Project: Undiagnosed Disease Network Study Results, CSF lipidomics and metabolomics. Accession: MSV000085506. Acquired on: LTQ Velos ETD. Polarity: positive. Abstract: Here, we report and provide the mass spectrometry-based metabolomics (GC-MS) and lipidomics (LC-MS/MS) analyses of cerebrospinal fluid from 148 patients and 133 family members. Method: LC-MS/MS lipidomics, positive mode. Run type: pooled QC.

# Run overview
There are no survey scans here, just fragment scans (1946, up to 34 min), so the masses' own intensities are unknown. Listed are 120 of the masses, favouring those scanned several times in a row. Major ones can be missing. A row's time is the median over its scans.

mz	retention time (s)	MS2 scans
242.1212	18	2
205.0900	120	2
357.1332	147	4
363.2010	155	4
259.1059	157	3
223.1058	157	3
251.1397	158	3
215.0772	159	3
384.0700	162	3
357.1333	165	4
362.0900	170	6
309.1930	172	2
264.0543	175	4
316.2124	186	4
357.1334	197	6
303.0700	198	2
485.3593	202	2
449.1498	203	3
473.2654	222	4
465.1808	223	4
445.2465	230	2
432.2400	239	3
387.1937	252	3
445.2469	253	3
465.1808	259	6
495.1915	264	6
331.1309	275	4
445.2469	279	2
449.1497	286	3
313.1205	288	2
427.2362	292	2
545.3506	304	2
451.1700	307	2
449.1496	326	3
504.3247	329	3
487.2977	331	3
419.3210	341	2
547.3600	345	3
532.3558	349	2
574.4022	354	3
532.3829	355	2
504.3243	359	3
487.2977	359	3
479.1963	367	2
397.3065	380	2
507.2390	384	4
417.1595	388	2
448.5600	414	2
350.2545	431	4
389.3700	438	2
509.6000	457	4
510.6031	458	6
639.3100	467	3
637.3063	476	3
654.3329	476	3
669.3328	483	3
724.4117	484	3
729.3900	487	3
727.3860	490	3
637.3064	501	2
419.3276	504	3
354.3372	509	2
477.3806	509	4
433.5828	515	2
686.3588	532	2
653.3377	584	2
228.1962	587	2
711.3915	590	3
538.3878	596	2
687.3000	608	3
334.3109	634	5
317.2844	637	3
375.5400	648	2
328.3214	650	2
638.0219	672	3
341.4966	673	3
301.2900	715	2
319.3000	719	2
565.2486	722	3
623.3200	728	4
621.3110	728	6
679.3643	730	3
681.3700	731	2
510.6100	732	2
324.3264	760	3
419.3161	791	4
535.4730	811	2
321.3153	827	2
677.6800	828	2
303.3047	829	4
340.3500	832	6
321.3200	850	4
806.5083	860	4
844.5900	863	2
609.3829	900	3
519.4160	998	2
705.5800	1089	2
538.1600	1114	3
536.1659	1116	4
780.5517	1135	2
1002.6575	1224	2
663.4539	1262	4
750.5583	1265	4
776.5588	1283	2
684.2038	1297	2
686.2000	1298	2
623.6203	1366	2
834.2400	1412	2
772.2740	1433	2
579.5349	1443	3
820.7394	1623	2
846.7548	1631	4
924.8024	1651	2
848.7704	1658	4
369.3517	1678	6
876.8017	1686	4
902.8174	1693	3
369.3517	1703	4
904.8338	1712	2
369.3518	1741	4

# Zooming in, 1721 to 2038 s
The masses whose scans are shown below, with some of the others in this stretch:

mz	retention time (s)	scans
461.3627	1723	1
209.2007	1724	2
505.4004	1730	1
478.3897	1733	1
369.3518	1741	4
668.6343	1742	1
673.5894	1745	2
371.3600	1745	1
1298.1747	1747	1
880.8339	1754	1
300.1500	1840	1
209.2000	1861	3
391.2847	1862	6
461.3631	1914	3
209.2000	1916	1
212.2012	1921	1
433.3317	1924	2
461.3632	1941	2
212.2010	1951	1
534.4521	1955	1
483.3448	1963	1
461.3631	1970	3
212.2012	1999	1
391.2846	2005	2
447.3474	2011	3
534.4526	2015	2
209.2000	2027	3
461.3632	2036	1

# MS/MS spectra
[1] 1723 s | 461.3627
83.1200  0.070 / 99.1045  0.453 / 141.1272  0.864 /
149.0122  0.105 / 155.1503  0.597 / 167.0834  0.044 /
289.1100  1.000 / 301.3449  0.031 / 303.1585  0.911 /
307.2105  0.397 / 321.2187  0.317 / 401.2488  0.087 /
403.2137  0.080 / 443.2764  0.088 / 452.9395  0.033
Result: Best ion formula, uncertain: C29H49O4+. Much of the strong signal is not assigned to this ion.

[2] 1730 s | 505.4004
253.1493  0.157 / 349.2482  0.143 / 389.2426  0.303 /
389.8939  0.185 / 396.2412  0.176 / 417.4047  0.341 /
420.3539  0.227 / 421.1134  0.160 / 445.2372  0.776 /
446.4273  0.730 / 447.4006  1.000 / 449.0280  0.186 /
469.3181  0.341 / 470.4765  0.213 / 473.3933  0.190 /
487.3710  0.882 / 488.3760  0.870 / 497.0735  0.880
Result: Best ion formula, uncertain: C30H53N2O4+.

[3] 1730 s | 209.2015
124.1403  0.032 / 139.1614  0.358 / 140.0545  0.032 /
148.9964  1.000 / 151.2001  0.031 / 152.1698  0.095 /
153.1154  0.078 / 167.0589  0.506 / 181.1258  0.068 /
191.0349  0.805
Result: Best ion formula, uncertain: C13H25N2+. This scan alone may not settle the call. Much of the strong signal is not assigned to this ion.

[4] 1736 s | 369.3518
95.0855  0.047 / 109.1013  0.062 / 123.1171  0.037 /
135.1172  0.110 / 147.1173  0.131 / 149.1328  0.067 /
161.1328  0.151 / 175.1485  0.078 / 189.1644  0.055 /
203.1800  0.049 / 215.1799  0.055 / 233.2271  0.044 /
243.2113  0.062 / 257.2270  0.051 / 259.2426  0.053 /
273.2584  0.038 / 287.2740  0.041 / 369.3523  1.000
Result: The ion is C27H45+. Confidence 1.00. Class: Steroids and steroid derivatives.
Peak formulas, by exact mass:
m/z 95.0855 C7H11+
m/z 109.1013 C8H13+
m/z 123.1171 C9H15+
m/z 135.1172 C10H15+
m/z 147.1173 C11H15+
m/z 149.1328 C11H17+
m/z 161.1328 C12H17+
m/z 175.1485 C13H19+
m/z 189.1644 C14H21+
m/z 203.1800 C15H23+
m/z 215.1799 C16H23+
m/z 233.2271 C17H29+
m/z 243.2113 C18H27+
m/z 257.2270 C19H29+
m/z 259.2426 C19H31+
m/z 273.2584 C20H33+ (C7H12 lost)
m/z 287.2740 C21H35+ (C6H10 lost)
m/z 369.3523 C27H45+ precursor

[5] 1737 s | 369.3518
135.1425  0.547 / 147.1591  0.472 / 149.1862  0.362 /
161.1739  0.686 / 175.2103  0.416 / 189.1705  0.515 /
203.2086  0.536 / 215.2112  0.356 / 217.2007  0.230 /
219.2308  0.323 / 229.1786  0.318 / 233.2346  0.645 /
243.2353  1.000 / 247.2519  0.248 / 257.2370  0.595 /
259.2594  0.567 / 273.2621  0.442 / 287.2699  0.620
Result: Best ion formula, uncertain: C27H45+. This scan alone may not settle the call. Much of the strong signal is not assigned to this ion.

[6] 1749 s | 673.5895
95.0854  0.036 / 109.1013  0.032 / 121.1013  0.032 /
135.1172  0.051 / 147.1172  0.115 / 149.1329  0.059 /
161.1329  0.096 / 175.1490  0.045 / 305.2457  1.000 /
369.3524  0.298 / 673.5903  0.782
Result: Ion C45H78NaO2+, likely [M+Na]+ of C45H78O2; structure open. Confidence 0.97. Class: Steroids and steroid derivatives.
Peak formulas, by exact mass:
m/z 135.1172 C10H15+
m/z 147.1172 C11H15+
m/z 149.1329 C11H17+
m/z 161.1329 C12H17+
m/z 175.1490 C13H19+
m/z 305.2457 C18H34NaO2+
m/z 369.3524 C27H45+
m/z 673.5903 C45H78NaO2+ precursor

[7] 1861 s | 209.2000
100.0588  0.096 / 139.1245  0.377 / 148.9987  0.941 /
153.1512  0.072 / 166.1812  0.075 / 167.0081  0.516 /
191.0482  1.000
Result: Reads as siloxane background ion. This scan alone may not settle the call. Confidence 0.87.

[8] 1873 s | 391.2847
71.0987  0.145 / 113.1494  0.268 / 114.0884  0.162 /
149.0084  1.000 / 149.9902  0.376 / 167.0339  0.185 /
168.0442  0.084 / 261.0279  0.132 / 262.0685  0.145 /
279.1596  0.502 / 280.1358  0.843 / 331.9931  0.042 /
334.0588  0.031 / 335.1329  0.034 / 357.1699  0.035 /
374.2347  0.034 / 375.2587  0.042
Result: Best ion formula, uncertain: C24H39O4+. Much of the strong signal is not assigned to this ion.

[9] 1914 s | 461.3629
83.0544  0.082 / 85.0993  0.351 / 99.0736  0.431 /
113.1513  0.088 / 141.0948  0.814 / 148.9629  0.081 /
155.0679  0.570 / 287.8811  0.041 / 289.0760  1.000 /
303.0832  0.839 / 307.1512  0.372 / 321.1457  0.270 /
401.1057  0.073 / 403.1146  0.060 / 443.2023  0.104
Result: Best ion formula, uncertain: C29H49O4+. This ion alone may not settle the call. Much of the strong signal is not assigned to this ion.

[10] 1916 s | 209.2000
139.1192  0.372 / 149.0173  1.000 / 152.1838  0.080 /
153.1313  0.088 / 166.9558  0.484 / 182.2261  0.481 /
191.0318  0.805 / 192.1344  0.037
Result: Reads as siloxane background ion. This scan alone may not settle the call. Confidence 0.93.

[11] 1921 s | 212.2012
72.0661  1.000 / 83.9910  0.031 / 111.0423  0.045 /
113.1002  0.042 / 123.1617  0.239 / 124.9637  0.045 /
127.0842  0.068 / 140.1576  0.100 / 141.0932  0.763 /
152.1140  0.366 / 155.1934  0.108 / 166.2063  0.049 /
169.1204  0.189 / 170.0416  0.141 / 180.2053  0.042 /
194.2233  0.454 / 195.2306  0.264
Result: Best ion formula, uncertain: C13H26NO+. Much of the strong signal is not assigned to this ion.

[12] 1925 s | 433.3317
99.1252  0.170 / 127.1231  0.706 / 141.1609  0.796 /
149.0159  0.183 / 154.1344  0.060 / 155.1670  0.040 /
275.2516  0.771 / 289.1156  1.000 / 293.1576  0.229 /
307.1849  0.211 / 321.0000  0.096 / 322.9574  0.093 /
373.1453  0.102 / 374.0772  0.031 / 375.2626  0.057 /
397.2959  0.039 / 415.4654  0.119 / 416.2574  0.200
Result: By mass alone: 154.1344 C8H16N3+, 127.1231 C7H15N2+. No confident formula. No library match.

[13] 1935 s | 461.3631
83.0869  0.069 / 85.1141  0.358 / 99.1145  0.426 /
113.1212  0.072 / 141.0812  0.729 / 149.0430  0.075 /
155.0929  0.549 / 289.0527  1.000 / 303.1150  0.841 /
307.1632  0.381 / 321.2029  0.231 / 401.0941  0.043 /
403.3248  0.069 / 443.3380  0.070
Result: Best ion formula, uncertain: C29H49O4+. This ion alone may not settle the call. Much of the strong signal is not assigned to this ion.

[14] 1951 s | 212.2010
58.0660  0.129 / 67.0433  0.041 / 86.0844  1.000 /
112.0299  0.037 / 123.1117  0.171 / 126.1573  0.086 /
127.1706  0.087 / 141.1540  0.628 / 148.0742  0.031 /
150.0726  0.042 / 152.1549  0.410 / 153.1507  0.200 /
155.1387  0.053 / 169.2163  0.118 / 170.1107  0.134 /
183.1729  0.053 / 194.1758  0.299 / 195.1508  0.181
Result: Best ion formula, uncertain: C13H26NO+. Much of the strong signal is not assigned to this ion.

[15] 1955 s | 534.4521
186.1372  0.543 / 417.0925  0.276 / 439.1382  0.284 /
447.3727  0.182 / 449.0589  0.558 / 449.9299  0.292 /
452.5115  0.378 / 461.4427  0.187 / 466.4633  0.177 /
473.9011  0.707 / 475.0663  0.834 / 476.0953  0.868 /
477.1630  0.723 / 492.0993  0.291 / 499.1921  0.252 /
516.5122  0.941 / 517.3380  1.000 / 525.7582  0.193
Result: Best ion formula, uncertain: C33H60NO4+. This scan alone may not settle the call. Much of the strong signal is not assigned to this ion.

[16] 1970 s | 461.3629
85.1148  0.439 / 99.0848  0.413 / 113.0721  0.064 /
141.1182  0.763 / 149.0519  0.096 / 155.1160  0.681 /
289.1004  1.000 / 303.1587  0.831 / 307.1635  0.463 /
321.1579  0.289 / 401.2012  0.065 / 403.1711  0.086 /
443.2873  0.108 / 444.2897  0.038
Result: Best ion formula, uncertain: C29H49O4+. This scan alone may not settle the call. Much of the strong signal is not assigned to this ion.

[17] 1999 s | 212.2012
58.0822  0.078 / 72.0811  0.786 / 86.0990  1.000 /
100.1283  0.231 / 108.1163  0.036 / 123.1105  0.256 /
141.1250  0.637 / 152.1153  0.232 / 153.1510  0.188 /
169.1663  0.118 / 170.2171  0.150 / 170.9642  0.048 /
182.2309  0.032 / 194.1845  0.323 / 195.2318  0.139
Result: Best ion formula, uncertain: C13H26NO+. Much of the strong signal is not assigned to this ion.

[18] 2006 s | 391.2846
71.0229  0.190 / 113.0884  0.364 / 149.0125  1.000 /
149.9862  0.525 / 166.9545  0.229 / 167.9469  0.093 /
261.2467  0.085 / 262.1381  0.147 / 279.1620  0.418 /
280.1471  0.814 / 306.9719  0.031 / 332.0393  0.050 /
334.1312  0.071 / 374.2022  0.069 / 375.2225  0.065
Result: Best ion formula, uncertain: C24H39O4+. This scan alone may not settle the call. Much of the strong signal is not assigned to this ion.

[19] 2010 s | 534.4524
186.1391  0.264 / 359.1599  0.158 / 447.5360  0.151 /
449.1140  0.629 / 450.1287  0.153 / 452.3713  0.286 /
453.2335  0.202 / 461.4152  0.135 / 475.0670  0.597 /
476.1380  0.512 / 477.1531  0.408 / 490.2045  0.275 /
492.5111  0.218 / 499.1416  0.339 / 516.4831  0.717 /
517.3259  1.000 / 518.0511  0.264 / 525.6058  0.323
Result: Best ion formula, uncertain: C33H60NO4+. This scan alone may not settle the call.

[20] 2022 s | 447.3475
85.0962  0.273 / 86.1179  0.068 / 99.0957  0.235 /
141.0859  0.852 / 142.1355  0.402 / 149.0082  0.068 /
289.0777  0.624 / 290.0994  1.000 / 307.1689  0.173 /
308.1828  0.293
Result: Best ion formula, uncertain: C28H47O4+. This scan alone may not settle the call. Much of the strong signal is not assigned to this ion.

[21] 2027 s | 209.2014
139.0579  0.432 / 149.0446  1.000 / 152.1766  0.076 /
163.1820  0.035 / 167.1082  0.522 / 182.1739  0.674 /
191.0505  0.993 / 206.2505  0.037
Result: Reads as siloxane background ion. Confidence 0.95.

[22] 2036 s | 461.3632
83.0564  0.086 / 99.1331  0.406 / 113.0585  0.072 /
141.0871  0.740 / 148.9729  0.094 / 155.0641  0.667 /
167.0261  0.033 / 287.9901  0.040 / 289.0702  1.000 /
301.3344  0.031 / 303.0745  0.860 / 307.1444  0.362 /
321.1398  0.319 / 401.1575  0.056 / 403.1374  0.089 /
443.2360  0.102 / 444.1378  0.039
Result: Best ion formula, uncertain: C29H49O4+. This ion alone may not settle the call. Much of the strong signal is not assigned to this ion.

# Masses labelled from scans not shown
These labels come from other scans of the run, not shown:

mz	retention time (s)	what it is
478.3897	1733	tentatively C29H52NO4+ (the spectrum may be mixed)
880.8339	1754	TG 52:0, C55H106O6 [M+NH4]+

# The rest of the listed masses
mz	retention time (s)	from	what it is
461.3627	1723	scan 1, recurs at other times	tentatively C29H49O4+ (the spectrum may be mixed) (perhaps background, or a peak's tail)
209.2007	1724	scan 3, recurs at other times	tentatively C13H25N2+ (the spectrum may be mixed) (perhaps background, or a peak's tail)
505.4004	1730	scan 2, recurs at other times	tentatively C30H53N2O4+ (perhaps background, or a peak's tail)
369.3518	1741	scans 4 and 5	C27H45+
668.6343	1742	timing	probably [M+NH4]+ of the molecule that gives 673.5894 (C45H78O2)
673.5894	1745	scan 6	probably C45H78O2 [M+Na]+
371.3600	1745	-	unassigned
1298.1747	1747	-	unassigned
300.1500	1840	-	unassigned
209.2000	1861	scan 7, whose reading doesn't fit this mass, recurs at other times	unassigned (perhaps background, or a peak's tail)
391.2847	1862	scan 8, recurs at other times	tentatively C24H39O4+ (the spectrum may be mixed) (perhaps background, or a peak's tail)
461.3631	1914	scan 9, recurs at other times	tentatively C29H49O4+ (the spectrum may be mixed) (perhaps background, or a peak's tail)
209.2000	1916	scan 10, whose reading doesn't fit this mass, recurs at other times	unassigned (perhaps background, or a peak's tail)
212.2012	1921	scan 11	tentatively C13H26NO+ (the spectrum may be mixed)
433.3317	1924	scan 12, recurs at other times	unassigned (perhaps background, or a peak's tail)
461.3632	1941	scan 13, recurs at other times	tentatively C29H49O4+ (the spectrum may be mixed) (perhaps background, or a peak's tail)
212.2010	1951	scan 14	tentatively C13H26NO+ (the spectrum may be mixed)
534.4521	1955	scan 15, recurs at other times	tentatively C33H60NO4+ (the spectrum may be mixed) (perhaps background, or a peak's tail)
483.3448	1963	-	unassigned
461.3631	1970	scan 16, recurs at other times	tentatively C29H49O4+ (the spectrum may be mixed) (perhaps background, or a peak's tail)
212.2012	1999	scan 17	tentatively C13H26NO+ (the spectrum may be mixed)
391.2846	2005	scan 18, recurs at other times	tentatively C24H39O4+ (the spectrum may be mixed) (perhaps background, or a peak's tail)
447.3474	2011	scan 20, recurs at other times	tentatively C28H47O4+ (the spectrum may be mixed) (perhaps background, or a peak's tail)
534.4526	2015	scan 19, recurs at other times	tentatively C33H60NO4+ (perhaps background, or a peak's tail)
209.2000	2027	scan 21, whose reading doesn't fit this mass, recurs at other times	unassigned (perhaps background, or a peak's tail)
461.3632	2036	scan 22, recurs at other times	tentatively C29H49O4+ (the spectrum may be mixed) (perhaps background, or a peak's tail)

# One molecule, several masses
- At 1745 s, 2 masses probably come from one molecule, C45H78O2: 673.5894 [M+Na]+ and 668.6343 [M+NH4]+.